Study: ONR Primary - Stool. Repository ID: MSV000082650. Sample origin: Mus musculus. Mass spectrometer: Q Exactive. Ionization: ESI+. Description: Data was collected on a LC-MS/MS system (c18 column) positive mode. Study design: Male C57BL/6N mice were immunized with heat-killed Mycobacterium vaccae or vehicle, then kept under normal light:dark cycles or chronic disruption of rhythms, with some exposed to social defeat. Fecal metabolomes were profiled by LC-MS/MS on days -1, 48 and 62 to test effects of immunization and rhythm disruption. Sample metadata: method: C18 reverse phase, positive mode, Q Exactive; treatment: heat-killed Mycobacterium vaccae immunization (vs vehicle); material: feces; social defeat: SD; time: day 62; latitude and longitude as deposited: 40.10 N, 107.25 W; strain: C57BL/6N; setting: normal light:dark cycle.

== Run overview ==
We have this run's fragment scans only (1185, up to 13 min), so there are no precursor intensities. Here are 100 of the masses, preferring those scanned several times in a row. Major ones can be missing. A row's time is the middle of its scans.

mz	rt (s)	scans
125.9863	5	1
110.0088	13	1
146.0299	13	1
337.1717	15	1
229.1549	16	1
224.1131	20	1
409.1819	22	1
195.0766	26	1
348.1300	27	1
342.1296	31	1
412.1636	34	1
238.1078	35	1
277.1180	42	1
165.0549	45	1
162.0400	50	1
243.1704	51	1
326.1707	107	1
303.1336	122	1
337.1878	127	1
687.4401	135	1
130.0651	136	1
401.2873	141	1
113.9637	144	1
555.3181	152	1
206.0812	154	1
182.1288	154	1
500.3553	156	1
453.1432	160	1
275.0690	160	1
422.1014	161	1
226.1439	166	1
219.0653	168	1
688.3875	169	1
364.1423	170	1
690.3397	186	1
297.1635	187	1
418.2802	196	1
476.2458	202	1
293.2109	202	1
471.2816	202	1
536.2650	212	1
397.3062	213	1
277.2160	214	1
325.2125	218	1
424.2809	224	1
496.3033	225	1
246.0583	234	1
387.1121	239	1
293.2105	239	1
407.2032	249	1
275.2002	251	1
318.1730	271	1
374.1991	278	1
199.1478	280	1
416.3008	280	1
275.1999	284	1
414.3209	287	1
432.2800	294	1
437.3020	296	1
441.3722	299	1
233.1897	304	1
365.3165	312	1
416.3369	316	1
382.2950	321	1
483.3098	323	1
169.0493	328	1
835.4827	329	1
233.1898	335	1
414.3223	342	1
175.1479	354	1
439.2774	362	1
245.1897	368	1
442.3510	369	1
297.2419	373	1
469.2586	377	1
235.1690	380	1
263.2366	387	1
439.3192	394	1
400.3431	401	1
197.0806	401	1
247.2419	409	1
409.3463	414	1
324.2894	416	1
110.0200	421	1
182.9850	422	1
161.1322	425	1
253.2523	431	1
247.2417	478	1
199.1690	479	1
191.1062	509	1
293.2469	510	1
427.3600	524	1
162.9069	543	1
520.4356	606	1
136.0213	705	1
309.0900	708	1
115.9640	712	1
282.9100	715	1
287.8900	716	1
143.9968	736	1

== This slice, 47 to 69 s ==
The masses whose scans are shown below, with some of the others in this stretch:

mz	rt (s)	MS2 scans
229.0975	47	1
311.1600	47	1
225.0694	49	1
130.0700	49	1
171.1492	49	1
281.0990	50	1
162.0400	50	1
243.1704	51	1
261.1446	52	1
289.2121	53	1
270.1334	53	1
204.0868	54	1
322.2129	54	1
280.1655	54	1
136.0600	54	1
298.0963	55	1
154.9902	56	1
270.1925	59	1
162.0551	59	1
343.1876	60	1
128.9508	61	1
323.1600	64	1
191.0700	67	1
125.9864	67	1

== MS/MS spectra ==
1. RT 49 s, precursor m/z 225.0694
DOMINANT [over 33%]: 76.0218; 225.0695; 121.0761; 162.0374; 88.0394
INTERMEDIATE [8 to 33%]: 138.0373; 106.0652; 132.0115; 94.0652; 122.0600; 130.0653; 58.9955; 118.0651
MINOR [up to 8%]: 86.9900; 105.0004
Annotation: Tentative formulas, best first: C10H13N2O2S+ 0.86. Top candidate: [M+H]+ of C10H12N2O2S. Under C10H13N2O2S+: peaks explained: 162.0374 C9H8NS+, 138.0373 C7H8NS+, 132.0115 C4H6NO2S+, 130.0653 C9H8N+, 122.0600 C7H8NO+, 121.0761 C7H9N2+, 118.0651 C8H8N+, 106.0652 C7H8N+, 105.0004 C3H5O2S+, 94.0652 C6H8N+, 88.0394 C3H6NO2+, 86.9900 C3H3OS+, 76.0218 C2H6NS+, 58.9955 C2H3S+. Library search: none.

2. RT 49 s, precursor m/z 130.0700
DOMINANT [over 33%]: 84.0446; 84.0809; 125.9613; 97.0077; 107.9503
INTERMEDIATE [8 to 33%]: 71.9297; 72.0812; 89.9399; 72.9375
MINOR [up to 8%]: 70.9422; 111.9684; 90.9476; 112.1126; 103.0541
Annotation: By mass alone: 84.0809 C5H10N+, 72.0812 C4H10N+. Possible markers: 84.0809 (lysine or pipecolate immonium). No confident formula. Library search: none.

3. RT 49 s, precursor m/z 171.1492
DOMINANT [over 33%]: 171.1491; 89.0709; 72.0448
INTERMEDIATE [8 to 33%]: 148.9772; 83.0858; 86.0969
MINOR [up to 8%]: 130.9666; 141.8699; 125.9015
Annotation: C9H19N2O+; most likely C9H18N2O as [M+H]+. No structure assigned.
Annotated peaks:
171.1491 = C9H19N2O+ (precursor)
89.0709 = C3H9N2O+ (loss of C6H10)
86.0969 = C5H12N+ (loss of C4H7NO)
83.0858 = C6H11+ (loss of C3H8N2O)
72.0448 = C3H6NO+ (loss of C6H13N)
Chance of each structure for C9H18N2O [M+H]+:
3-Cyclohexyl-1,1-dimethylurea, CN(C)C(=O)NC1CCCCC1 27%
none of these 73%

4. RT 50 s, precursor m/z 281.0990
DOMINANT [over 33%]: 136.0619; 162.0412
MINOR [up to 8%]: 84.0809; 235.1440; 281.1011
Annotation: C10H13N6O4+; most likely C10H12N6O4 as [M+H]+. No structure assigned.
Annotated peaks:
281.1011 = C10H13N6O4+ (precursor)
162.0412 = C6H4N5O+ (loss of C4H9NO3)
136.0619 = C5H6N5+ (loss of C5H7NO4)
84.0809 = C5H10N+ (loss of C5H3N5O4)
Chance of each structure for C10H12N6O4 [M+H]+:
3-hydroxy-2-(7H-purin-6-ylcarbamoylamino)butanoic acid, CC(O)C(NC(=O)Nc1ncnc2nc[nH]c12)C(=O)O 58%
none of these 42%

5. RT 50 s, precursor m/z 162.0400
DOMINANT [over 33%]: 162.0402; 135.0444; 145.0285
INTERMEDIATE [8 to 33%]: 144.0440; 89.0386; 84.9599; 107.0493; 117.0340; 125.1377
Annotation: No confident formula. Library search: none.

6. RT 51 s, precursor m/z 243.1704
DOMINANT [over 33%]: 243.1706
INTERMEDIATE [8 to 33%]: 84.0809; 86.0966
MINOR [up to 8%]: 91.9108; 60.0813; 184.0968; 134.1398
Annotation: C12H23N2O3+; most likely C12H22N2O3 as [M+H]+. No structure assigned. Class: Carboxylic acids and derivatives.
Annotated peaks:
243.1706 = C12H23N2O3+ (precursor)
184.0968 = C9H14NO3+ (loss of C3H9N)
86.0966 = C5H12N+ (loss of C7H11NO3)
84.0809 = C5H10N+ (loss of C7H13NO3)
60.0813 = C3H10N+ (loss of C9H13NO3)

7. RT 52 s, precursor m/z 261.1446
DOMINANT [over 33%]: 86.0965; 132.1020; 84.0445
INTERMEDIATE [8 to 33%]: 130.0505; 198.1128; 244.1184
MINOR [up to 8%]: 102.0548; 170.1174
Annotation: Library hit: gamma-Glutamylleucine; C11H20N2O5; [M+H]+; CC(C)CC(N=C(O)CCC(N)C(=O)O)C(=O)O. Isomers are not excluded.
Annotated peaks:
244.1184 = C11H18NO5+ (loss of NH3)
198.1128 = C10H16NO3+ (loss of CH5NO2)
170.1174 = C9H16NO2+ (loss of C2H5NO3)
132.1020 = C6H14NO2+ (loss of C5H7NO3)
130.0505 = C5H8NO3+ (loss of C6H13NO2)
102.0548 = C4H8NO2+ (loss of C7H13NO3)
86.0965 = C5H12N+ (loss of C6H9NO5)
84.0445 = C4H6NO+ (loss of C7H15NO4)

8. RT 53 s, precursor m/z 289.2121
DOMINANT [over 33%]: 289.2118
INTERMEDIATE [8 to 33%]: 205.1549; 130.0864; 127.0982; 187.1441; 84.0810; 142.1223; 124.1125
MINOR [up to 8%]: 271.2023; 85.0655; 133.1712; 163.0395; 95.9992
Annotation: The ion is C14H29N2O4+. Class: Carboxylic acids and derivatives.
Annotated peaks:
289.2118 = C14H29N2O4+ (precursor)
271.2023 = C14H27N2O3+ (loss of H2O)
205.1549 = C9H21N2O3+ (loss of C5H8O)
187.1441 = C9H19N2O2+ (loss of C5H10O2)
142.1223 = C8H16NO+ (loss of C6H13NO3)
130.0864 = C6H12NO2+ (loss of C8H17NO2)
124.1125 = C8H14N+ (loss of C6H15NO4)
85.0655 = C5H9O+
84.0810 = C5H10N+

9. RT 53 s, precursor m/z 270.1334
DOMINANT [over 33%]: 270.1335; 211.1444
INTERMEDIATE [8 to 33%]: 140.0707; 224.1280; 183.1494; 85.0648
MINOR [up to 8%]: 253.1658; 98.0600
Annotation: C13H20NO5+; most likely C13H19NO5 as [M+H]+. No structure assigned. This scan alone may not settle the call.
Annotated peaks:
270.1335 = C13H20NO5+ (precursor)
224.1280 = C12H18NO3+ (loss of CH2O2)
140.0707 = C7H10NO2+ (loss of C6H10O3)
98.0600 = C5H8NO+ (loss of C8H12O4)
85.0648 = C5H9O+ (loss of C8H11NO4)

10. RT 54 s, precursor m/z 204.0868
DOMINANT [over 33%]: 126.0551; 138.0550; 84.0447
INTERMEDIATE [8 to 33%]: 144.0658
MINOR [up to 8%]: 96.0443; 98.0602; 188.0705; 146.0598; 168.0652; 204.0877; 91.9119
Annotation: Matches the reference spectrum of N-acetylglucosamine. Formula C8H15NO6, ion [M+H-H2O]+, structure CC(=O)NC1C(O)OC(CO)C(O)C1O. Belongs to Organooxygen compounds.
Annotated peaks:
204.0877 = C8H14NO5+ (precursor)
168.0652 = C8H10NO3+ (loss of 2 H2O)
144.0658 = C6H10NO3+ (loss of C2H4O2)
138.0550 = C7H8NO2+
126.0551 = C6H8NO2+ (loss of C2H6O3)
98.0602 = C5H8NO+ (loss of C3H6O4)
96.0443 = C5H6NO+ (loss of C3H8O4)
84.0447 = C4H6NO+ (loss of C4H8O4)

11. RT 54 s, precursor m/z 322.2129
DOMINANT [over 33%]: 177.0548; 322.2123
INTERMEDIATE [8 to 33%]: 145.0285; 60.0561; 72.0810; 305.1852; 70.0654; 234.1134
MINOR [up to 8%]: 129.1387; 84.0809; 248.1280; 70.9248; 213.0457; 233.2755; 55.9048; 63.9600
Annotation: C17H28N3O3+; most likely C17H27N3O3 as [M+H]+. No structure assigned.
Annotated peaks:
322.2123 = C17H28N3O3+ (precursor)
305.1852 = C17H25N2O3+ (loss of NH3)
248.1280 = C14H18NO3+ (loss of C3H10N2)
234.1134 = C13H16NO3+ (loss of C4H12N2)
177.0548 = C10H9O3+ (loss of C7H19N3)
145.0285 = C9H5O2+
129.1387 = C7H17N2+ (loss of C10H11NO3)
84.0809 = C5H10N+
72.0810 = C4H10N+
70.0654 = C4H8N+
Chance of each structure for C17H27N3O3 [M+H]+:
COc1cc(C=CC(=O)NCCCNCCCCN)ccc1O (in silico) 18%
COc1cc(C=CC(=O)NCCCCNCCCN)ccc1O 16%
none of these 66%

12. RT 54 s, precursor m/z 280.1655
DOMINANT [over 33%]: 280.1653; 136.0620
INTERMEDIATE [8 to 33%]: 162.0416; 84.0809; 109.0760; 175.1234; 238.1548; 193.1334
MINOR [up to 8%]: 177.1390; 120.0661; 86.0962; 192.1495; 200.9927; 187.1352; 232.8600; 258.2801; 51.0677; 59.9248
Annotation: C14H22N3O3+; most likely C14H21N3O3 as [M+H]+. No structure assigned. This scan alone may not settle the call.
Annotated peaks:
280.1653 = C14H22N3O3+ (precursor)
238.1548 = C12H20N3O2+ (loss of C2H2O)
193.1334 = C11H17N2O+ (loss of C3H5NO2)
192.1495 = C11H18N3+ (loss of C3H4O3)
177.1390 = C11H17N2+ (loss of C3H5NO3)
175.1234 = C11H15N2+ (loss of C3H7NO3)
162.0416 = C8H6N2O2+•
120.0661 = C4H10NO3+ (loss of C10H12N2)
109.0760 = C6H9N2+ (loss of C8H13NO3)
86.0962 = C5H12N+ (loss of C9H10N2O3)
84.0809 = C5H10N+ (loss of C9H12N2O3)

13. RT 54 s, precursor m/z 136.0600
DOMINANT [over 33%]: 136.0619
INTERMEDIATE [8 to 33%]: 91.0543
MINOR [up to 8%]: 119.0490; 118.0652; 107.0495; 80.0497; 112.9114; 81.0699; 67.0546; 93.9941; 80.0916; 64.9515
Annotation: Best ion formula, uncertain: C5H6N5+.

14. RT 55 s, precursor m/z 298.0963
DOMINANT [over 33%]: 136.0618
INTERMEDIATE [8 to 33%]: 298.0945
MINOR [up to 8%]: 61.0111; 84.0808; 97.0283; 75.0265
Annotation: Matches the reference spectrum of 5'-methylthioadenosine. Formula C11H15N5O3S, ion [M+H]+, structure CSCC1OC(n2cnc3c(N)ncnc32)C(O)C1O.
Annotated peaks:
298.0945 = C11H16N5O3S+ (precursor)
136.0618 = C5H6N5+ protonated adenine
97.0283 = C5H5O2+
75.0265 = C3H7S+
61.0111 = C2H5S+

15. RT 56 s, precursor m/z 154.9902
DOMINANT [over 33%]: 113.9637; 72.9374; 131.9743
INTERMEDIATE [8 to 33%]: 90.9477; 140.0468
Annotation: Likely inorganic or metal-containing ion.

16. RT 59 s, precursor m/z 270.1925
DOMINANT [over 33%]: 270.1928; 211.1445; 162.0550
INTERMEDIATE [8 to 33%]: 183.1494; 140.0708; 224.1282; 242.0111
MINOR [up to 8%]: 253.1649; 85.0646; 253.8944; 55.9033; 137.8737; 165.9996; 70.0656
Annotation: C12H24N5O2+; most likely C12H23N5O2 as [M+H]+. No structure assigned. Class: Carboxylic acids and derivatives.
Annotated peaks:
270.1928 = C12H24N5O2+ (precursor)
253.1649 = C12H21N4O2+ (loss of NH3)
211.1445 = C11H19N2O2+ (loss of CH5N3)
183.1494 = C10H19N2O+ (loss of C2H5N3O)
140.0708 = C7H10NO2+ (loss of C5H14N4)
85.0646 = C5H9O+ (loss of C7H15N5O)
70.0656 = C4H8N+
Chance of each structure for C12H23N5O2 [M+H]+:
cyclo(L-Leu-Arg), CC(C)CC1NC(=O)C(CCCNC(=N)N)NC1=O 45%
CCC(C)C1NC(=O)C(CCCNC(=N)N)NC1=O (in silico) 4%
none of these 51%

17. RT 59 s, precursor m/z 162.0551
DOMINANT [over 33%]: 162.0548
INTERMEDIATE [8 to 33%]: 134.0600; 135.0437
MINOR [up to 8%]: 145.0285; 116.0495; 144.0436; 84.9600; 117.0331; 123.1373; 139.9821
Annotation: The ion is C9H8NO2+.
Annotated peaks:
162.0548 = C9H8NO2+ (precursor)
145.0285 = C9H5O2+ (loss of NH3)
144.0436 = C9H6NO+ (loss of H2O)
135.0437 = C8H7O2+ (loss of HCN)
134.0600 = C8H8NO+ (loss of CO)
117.0331 = C8H5O+ (loss of CH3NO)
116.0495 = C8H6N+ (loss of CH2O2)

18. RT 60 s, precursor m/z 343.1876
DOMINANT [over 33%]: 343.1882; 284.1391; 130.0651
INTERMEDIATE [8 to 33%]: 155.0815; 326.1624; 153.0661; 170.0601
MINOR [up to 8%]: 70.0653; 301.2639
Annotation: Tentatively NC(N)=NCCCC1NC(=O)C(Cc2c[nH]c3ccccc23)NC1=O or a related isomer (C17H22N6O2, [M+H]+). Class: Indoles and derivatives.
Annotated peaks:
343.1882 = C17H23N6O2+ (precursor)
326.1624 = C17H20N5O2+ (loss of NH3)
284.1391 = C16H18N3O2+ (loss of CH5N3)
170.0601 = C11H8NO+ (loss of C6H15N5O)
155.0815 = C7H11N2O2+ (loss of C10H12N4)
153.0661 = C7H9N2O2+ (loss of C10H14N4)
130.0651 = C9H8N+
70.0653 = C4H8N+

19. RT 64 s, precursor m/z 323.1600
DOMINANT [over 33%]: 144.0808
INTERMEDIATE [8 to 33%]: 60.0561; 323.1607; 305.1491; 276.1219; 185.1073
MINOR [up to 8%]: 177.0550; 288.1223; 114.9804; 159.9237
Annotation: C16H23N2O5+; most likely C16H22N2O5 as [M+H]+. No structure assigned.
Annotated peaks:
323.1607 = C16H23N2O5+ (precursor)
305.1491 = C16H21N2O4+ (loss of H2O)
288.1223 = C16H18NO4+ (loss of H2O + NH3)
276.1219 = C15H18NO4+ (loss of CH5NO)
185.1073 = C12H13N2+ (loss of C4H10O5)
177.0550 = C10H9O3+ (loss of C6H14N2O2)
144.0808 = C10H10N+ (loss of C6H13NO5)
Chance of each structure for C16H22N2O5 [M+H]+:
NCCc1cn(C2OC(CO)C(O)C(O)C2O)c2ccccc12 25%
none of these 75%

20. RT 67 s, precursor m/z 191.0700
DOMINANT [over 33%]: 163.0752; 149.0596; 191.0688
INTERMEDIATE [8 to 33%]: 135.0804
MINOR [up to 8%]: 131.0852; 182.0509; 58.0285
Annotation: The ion is C11H11O3+.
Annotated peaks:
191.0688 = C11H11O3+ (precursor)
163.0752 = C10H11O2+ (loss of CO)
149.0596 = C9H9O2+ (loss of C2H2O)
135.0804 = C9H11O+ (loss of C2O2)

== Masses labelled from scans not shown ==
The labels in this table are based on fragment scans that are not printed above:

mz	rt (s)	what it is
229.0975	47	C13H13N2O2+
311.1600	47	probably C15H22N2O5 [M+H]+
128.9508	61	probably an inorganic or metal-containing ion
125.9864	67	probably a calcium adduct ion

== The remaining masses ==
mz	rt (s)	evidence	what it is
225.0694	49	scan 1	unknown
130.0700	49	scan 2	unknown
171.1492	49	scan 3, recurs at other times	probably C9H18N2O [M+H]+ (perhaps background, or a peak's tail)
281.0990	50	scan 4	probably C10H12N6O4 [M+H]+
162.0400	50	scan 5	unknown
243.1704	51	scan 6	probably C12H22N2O3 [M+H]+
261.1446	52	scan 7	putatively gamma-Glutamylleucine or an isomer, C11H20N2O5 [M+H]+
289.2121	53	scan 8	C14H29N2O4+
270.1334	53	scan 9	probably C13H19NO5 [M+H]+
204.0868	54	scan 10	putatively N-acetylglucosamine, C8H15NO6 [M+H-H2O]+
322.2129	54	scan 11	probably C17H27N3O3 [M+H]+
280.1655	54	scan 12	probably C14H21N3O3 [M+H]+
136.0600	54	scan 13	tentatively C5H6N5+
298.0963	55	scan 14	putatively 5'-methylthioadenosine, C11H15N5O3S [M+H]+
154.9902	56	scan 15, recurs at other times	probably an inorganic or metal-containing ion (perhaps background, or a peak's tail)
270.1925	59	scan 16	probably C12H23N5O2 [M+H]+
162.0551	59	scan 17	C9H8NO2+
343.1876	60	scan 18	tentatively NC(N)=NCCCC1NC(=O)C(Cc2c[nH]c3ccccc23)NC1=O or an isomer, C17H22N6O2 [M+H]+
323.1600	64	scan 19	probably C16H22N2O5 [M+H]+
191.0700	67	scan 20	C11H11O3+